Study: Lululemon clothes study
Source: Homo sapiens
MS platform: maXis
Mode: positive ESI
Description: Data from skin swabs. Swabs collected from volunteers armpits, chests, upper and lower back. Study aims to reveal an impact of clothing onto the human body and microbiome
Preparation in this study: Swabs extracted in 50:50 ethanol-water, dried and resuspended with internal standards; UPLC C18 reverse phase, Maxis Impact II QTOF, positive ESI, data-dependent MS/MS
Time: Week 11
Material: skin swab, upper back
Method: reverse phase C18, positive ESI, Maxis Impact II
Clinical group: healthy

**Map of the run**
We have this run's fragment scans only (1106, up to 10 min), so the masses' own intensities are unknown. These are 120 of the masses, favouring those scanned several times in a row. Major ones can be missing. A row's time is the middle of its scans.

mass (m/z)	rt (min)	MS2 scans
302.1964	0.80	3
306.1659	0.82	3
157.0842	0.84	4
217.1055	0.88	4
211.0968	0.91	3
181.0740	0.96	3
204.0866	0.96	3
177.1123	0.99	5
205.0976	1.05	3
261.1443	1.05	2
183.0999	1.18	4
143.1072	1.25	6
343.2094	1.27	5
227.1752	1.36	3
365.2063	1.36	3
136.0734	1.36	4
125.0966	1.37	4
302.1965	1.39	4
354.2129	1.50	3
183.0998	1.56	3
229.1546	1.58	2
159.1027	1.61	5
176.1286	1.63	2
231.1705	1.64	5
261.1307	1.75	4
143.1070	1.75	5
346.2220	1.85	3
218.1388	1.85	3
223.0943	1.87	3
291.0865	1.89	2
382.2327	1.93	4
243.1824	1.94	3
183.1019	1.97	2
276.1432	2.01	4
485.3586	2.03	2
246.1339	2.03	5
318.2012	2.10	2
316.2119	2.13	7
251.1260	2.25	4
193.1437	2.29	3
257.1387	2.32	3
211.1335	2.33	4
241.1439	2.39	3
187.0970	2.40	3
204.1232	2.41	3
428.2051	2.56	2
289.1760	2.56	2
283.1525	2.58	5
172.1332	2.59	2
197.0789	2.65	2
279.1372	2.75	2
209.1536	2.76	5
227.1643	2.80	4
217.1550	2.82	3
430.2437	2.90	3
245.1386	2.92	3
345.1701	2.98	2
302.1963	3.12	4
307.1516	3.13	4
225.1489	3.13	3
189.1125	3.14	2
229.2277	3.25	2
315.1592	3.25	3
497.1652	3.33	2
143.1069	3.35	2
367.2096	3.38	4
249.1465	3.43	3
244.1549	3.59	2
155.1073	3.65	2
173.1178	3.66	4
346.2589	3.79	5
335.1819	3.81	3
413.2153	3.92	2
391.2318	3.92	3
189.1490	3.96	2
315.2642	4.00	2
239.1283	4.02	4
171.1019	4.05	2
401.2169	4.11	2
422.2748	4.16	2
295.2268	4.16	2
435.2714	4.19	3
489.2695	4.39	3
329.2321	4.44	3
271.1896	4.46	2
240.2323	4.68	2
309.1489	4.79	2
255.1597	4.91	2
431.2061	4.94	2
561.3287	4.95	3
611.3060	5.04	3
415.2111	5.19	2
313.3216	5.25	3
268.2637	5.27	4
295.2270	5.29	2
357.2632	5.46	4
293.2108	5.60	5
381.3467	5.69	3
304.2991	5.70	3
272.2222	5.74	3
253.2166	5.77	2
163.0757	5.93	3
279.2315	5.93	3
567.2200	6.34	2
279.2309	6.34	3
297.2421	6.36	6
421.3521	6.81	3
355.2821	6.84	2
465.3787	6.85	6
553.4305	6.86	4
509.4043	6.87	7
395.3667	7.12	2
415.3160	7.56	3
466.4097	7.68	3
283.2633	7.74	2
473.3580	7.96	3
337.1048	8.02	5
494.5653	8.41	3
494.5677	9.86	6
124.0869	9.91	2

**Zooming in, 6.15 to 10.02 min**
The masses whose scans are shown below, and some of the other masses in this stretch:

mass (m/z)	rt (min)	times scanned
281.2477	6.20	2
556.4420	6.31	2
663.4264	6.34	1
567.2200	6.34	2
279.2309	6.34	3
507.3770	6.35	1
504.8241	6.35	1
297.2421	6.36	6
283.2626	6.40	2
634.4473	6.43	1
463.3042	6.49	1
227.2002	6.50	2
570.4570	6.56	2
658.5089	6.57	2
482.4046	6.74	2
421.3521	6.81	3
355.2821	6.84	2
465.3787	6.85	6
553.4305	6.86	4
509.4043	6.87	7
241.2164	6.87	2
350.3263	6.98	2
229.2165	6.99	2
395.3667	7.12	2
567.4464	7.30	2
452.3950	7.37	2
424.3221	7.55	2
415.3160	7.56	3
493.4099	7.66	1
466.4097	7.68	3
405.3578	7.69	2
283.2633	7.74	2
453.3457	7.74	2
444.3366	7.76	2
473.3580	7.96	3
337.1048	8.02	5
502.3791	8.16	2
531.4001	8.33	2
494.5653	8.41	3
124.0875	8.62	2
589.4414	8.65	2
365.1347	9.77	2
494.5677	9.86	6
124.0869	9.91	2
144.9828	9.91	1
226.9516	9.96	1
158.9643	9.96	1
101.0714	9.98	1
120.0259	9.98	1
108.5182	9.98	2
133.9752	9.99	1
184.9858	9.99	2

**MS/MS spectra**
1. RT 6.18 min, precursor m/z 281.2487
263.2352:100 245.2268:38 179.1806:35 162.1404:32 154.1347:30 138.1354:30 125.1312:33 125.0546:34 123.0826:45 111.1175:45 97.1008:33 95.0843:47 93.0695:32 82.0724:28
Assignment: Composition C18H33O2+; not identified further. Estimated probability 0.97.
Peaks:
  m/z 93.0695 C7H9+ loss of C11H24O2
  m/z 95.0843 C7H11+ loss of C11H22O2
  m/z 97.1008 C7H13+ loss of C11H20O2
  m/z 111.1175 C8H15+ loss of C10H18O2
  m/z 125.1312 C9H17+ loss of C9H16O2
  m/z 179.1806 C13H23+ loss of C5H10O2
  m/z 245.2268 C18H29+ loss of 2 H2O
  m/z 263.2352 C18H31O+ loss of H2O

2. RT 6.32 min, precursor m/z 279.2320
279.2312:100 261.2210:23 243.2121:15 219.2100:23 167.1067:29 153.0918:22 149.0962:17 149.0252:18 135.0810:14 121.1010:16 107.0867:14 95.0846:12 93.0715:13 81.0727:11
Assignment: Composition C18H31O2+; not identified further. Estimated probability 1.00. Class: Fatty Acyls.
Peaks:
  m/z 93.0715 C7H9+ loss of C11H22O2
  m/z 95.0846 C7H11+ loss of C11H20O2
  m/z 107.0867 C8H11+ loss of C10H20O2
  m/z 121.1010 C9H13+ loss of C9H18O2
  m/z 135.0810 C9H11O+ loss of C9H20O
  m/z 149.0962 C10H13O+ loss of C8H18O
  m/z 153.0918 C9H13O2+ loss of C9H18
  m/z 167.1067 C10H15O2+ loss of C8H16
  m/z 219.2100 C16H27+ loss of C2H4O2
  m/z 243.2121 C18H27+ loss of 2 H2O
  m/z 261.2210 C18H29O+ loss of H2O
  m/z 279.2312 precursor

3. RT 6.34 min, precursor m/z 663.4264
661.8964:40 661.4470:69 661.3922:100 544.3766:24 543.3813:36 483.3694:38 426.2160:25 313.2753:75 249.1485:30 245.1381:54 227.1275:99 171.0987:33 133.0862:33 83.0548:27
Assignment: Precursor loses C6H12O6 to 483.3694. No formula scored well. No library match.

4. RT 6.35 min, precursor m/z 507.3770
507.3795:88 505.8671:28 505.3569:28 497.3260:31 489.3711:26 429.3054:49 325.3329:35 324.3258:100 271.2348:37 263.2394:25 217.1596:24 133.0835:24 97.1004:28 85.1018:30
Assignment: Precursor loses H2O to 489.3711. By mass alone: 97.1004 C7H13+, 85.1018 C6H13+. No formula scored well. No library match.

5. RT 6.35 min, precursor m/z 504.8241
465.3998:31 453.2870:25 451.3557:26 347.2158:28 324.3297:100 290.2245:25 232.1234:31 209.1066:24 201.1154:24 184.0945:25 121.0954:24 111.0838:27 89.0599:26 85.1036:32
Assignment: By mass alone: 121.0954 C4H13N2O2+, 89.0599 C4H9O2+. Commonly read as 89.0599 (polyethylene glycol unit), though other structures fit. No formula scored well. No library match.

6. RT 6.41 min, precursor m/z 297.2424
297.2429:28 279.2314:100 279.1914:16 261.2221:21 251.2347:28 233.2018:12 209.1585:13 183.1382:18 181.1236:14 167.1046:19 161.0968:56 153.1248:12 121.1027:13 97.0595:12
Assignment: Composition C18H33O3+; not identified further. Estimated probability 0.99.
Peaks:
  m/z 121.1027 C9H13+ loss of C9H20O3
  m/z 161.0968 C11H13O+
  m/z 181.1236 C11H17O2+ loss of C7H16O
  m/z 183.1382 C11H19O2+ loss of C7H14O
  m/z 251.2347 C17H31O+ loss of CH2O2
  m/z 261.2221 C18H29O+ loss of 2 H2O
  m/z 279.2314 C18H31O2+ loss of H2O
  m/z 297.2429 precursor

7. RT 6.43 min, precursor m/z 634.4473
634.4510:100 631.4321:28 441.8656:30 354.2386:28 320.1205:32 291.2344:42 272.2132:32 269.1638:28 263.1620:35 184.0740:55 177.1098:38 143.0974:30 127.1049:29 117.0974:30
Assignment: [M+H]+ of PC 25:1, C33H64NO8P (rule-based lipid annotation).
Peaks:
  m/z 263.1620 C16H23O3+
  m/z 291.2344 C19H31O2+
  m/z 354.2386 C16H37NO5P+
  m/z 634.4510 precursor

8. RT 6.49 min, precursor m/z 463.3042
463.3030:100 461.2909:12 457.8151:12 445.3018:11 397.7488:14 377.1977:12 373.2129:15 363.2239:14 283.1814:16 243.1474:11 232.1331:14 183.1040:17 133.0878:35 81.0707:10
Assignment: By mass alone: 81.0707 C6H9+. No formula scored well. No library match.

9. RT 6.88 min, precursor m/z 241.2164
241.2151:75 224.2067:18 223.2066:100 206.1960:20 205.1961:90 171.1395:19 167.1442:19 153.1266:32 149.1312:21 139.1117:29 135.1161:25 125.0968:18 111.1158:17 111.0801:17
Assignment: C15H29O2+; most likely C15H28O2 as [M+H]+. No structure assigned. Estimated probability 0.92.
Peaks:
  m/z 111.0801 C7H11O+ loss of C8H18O
  m/z 111.1158 C8H15+ loss of C7H14O2
  m/z 125.0968 C8H13O+ loss of C7H16O
  m/z 139.1117 C9H15O+ loss of C6H14O
  m/z 153.1266 C10H17O+ loss of C5H12O
  m/z 167.1442 C11H19O+ loss of C4H10O
  m/z 171.1395 C10H19O2+ loss of C5H10
  m/z 205.1961 C15H25+ loss of 2 H2O
  m/z 223.2066 C15H27O+ loss of H2O
  m/z 241.2151 precursor

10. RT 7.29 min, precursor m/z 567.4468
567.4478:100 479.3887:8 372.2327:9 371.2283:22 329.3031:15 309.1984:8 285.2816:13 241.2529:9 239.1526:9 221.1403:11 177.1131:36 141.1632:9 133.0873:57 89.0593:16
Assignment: C30H63O9+; most likely C30H62O9 as [M+H]+. No structure assigned. Estimated probability 0.91. Class: Organooxygen compounds.
Peaks:
  m/z 89.0593 C4H9O2+
  m/z 133.0873 C6H13O3+
  m/z 141.1632 C10H21+
  m/z 177.1131 C8H17O4+
  m/z 221.1403 C10H21O5+
  m/z 241.2529 C16H33O+
  m/z 285.2816 C18H37O2+
  m/z 329.3031 C20H41O3+
  m/z 371.2283 C16H35O9+ loss of C14H28
  m/z 567.4478 precursor
Chance of each structure for C30H62O9 [M+H]+:
  49% CCCCCCCCCCCCCCOCCOCCOCCOCCOCCOCCOCCOCCO
  51% not listed

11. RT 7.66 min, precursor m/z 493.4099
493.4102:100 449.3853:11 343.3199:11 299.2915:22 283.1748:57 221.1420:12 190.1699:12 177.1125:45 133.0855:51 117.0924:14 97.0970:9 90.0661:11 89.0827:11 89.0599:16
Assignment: C27H57O7+; most likely C27H56O7 as [M+H]+. No structure assigned. Estimated probability 0.93. Class: Organooxygen compounds.
Peaks:
  m/z 117.0924 C6H13O2+
  m/z 283.1748 C12H27O7+
  m/z 299.2915 C19H39O2+ loss of C8H18O5
  m/z 343.3199 C21H43O3+ loss of C6H14O4
  m/z 449.3853 C25H53O6+ loss of C2H4O
  m/z 493.4102 precursor
Chance of each structure for C27H56O7 [M+H]+:
  45% CCCCCCCCCCCCCCCOCCOCCOCCOCCOCCOCCO
  4% CC(C)CCCC(C)CCCC(C)CCOCCOCCOCCOCCOCCOCCO
  51% not listed

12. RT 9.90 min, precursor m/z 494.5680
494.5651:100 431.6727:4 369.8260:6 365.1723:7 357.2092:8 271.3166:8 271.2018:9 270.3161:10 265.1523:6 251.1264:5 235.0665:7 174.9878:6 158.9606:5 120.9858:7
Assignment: Tentative composition C34H72N+. This scan alone may not settle the call.

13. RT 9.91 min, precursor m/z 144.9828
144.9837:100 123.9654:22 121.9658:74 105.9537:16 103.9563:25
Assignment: Reads as inorganic or metal-containing ion. Estimated probability 0.80.

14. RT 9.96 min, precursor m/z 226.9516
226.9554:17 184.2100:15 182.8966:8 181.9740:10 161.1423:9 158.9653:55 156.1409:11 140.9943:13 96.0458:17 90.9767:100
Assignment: Reads as salt cluster ion. Estimated probability 0.80.

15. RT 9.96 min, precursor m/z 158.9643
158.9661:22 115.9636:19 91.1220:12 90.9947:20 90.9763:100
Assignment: Reads as salt cluster ion. This scan alone may not settle the call. Estimated probability 0.95.

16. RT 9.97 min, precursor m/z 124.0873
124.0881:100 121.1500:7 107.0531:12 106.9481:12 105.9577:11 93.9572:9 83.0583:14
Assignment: Tentative composition C6H10N3+. This scan alone may not settle the call.

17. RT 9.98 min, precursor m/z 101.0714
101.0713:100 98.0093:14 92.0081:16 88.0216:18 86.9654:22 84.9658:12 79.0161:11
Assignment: Tentative composition C4H9N2O+. This scan alone may not settle the call.

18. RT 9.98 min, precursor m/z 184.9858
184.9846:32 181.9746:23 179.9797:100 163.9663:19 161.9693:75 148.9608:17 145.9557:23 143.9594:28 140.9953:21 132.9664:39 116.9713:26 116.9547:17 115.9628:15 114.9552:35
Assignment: Reads as inorganic or metal-containing ion. Estimated probability 0.80.

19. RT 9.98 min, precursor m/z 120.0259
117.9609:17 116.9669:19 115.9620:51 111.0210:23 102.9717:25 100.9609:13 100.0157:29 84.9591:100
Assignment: Reads as inorganic or metal-containing ion. Estimated probability 0.80.

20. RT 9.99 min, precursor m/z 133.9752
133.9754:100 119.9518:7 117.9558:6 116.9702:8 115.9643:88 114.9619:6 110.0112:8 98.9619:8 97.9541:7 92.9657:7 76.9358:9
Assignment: Reads as inorganic or metal-containing ion. This scan alone may not settle the call. Estimated probability 0.74.

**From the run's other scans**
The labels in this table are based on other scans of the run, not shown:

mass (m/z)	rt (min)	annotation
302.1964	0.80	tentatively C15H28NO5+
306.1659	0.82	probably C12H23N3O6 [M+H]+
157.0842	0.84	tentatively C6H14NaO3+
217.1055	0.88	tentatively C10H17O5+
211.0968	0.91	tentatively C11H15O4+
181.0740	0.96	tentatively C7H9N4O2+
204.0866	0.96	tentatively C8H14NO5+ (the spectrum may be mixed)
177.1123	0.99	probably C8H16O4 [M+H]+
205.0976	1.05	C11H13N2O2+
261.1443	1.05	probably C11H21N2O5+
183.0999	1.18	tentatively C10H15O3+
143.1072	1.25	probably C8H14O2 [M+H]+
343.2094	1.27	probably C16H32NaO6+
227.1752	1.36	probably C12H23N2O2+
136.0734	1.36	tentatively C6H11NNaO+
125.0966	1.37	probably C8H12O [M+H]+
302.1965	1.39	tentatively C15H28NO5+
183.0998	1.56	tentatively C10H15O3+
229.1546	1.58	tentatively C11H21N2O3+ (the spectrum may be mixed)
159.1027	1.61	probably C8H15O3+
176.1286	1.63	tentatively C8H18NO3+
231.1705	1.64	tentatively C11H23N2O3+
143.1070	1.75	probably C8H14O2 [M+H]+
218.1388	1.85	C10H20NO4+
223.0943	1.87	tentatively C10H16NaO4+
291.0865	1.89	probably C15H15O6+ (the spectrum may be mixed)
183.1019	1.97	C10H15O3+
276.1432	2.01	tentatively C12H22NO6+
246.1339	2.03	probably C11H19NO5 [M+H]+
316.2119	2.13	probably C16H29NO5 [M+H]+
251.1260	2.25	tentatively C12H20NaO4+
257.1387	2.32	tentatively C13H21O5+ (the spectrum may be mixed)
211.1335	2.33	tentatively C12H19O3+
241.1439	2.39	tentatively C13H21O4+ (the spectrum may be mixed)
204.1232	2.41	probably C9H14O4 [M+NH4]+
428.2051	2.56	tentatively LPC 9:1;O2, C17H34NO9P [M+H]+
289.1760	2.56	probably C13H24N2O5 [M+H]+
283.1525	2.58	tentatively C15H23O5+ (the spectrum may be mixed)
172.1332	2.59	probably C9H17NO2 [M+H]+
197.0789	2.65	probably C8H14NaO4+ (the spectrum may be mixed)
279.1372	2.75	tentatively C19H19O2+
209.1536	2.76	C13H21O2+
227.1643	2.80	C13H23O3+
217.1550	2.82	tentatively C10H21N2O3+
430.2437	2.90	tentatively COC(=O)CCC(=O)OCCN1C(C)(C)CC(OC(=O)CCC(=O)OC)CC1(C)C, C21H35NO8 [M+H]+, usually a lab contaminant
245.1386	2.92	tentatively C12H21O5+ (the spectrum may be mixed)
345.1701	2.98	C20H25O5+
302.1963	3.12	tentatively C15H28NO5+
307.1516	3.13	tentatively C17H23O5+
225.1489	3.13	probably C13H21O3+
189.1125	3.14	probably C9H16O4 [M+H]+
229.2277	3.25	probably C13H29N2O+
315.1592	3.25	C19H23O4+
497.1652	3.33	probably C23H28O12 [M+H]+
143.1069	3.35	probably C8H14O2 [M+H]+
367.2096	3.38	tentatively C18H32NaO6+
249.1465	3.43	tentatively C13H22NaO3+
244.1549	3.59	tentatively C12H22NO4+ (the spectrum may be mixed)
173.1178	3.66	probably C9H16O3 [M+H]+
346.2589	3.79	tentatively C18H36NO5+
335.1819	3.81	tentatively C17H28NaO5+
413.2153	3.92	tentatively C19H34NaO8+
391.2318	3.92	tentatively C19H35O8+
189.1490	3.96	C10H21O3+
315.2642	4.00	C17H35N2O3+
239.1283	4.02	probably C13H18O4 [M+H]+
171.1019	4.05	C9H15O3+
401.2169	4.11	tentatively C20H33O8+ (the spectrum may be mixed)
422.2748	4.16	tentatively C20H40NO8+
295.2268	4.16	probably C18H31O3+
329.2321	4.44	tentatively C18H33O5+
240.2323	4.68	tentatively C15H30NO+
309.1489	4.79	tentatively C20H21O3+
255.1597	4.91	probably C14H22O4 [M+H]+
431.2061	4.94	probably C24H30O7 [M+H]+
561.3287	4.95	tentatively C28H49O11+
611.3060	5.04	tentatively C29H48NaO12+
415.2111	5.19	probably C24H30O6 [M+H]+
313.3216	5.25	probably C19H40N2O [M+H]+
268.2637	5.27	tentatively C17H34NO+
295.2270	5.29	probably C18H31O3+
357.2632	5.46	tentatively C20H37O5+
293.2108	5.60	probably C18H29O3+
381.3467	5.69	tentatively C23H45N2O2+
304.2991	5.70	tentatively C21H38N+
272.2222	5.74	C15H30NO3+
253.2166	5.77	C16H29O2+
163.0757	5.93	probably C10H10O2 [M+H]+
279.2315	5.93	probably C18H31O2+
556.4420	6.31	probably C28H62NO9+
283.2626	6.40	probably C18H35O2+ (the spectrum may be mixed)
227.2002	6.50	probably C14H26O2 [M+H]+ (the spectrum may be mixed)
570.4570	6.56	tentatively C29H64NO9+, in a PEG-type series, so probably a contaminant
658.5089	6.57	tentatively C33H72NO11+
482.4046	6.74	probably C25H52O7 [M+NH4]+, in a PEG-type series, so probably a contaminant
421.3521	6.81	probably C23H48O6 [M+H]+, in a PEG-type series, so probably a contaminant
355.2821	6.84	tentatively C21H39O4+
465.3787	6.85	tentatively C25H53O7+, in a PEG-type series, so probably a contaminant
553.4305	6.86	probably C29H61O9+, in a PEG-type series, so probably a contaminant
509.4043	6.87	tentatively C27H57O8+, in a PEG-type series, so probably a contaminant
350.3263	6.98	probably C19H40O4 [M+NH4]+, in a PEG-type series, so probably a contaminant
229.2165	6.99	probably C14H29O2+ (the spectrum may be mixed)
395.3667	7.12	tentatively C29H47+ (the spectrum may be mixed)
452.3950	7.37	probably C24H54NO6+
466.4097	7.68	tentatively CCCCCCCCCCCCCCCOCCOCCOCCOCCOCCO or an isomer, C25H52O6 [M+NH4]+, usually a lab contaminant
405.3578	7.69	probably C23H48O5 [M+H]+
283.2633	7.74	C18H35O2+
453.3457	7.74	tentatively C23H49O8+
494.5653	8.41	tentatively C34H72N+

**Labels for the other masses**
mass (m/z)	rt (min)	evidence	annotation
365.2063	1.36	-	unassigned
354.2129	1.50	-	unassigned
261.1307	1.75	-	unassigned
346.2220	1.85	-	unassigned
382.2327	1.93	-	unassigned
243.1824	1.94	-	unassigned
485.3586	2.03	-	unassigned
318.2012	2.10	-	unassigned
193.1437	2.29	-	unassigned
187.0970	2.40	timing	probably [M+H]+ of the molecule that gives 204.1232 (C9H14O4)
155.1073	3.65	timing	probably [M+H-H2O]+ of the molecule that gives 173.1178 (C9H16O3)
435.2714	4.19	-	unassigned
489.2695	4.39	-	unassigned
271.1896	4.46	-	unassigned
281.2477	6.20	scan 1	C18H33O2+
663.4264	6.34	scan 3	unassigned
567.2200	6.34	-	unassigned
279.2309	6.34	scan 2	C18H31O2+
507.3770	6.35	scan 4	unassigned
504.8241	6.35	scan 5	unassigned
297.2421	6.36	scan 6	C18H33O3+
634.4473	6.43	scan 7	PC 25:1, C33H64NO8P [M+H]+
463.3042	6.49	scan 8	unassigned
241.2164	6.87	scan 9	probably C15H28O2 [M+H]+
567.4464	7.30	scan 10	probably C30H62O9 [M+H]+
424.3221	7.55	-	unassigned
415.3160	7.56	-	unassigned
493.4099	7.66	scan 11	probably C27H56O7 [M+H]+
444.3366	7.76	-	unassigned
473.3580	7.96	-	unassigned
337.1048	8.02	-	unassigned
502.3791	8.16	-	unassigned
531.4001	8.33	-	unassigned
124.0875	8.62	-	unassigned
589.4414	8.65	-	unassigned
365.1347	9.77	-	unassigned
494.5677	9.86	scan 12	tentatively C34H72N+
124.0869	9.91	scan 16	tentatively C6H10N3+
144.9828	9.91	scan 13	probably an inorganic or metal-containing ion
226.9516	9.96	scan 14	probably a salt cluster ion
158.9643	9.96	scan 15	probably a salt cluster ion
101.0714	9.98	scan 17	tentatively C4H9N2O+
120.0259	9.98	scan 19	probably an inorganic or metal-containing ion
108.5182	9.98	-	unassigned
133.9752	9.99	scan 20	probably an inorganic or metal-containing ion
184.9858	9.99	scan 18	probably an inorganic or metal-containing ion

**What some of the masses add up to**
- At 2.41 min, 2 masses probably come from one molecule, C9H14O4: 204.1232 [M+NH4]+ and 187.0970 [M+H]+.
- At 3.66 min, 2 masses probably come from one molecule, C9H16O3: 173.1178 [M+H]+ and 155.1073 [M+H-H2O]+.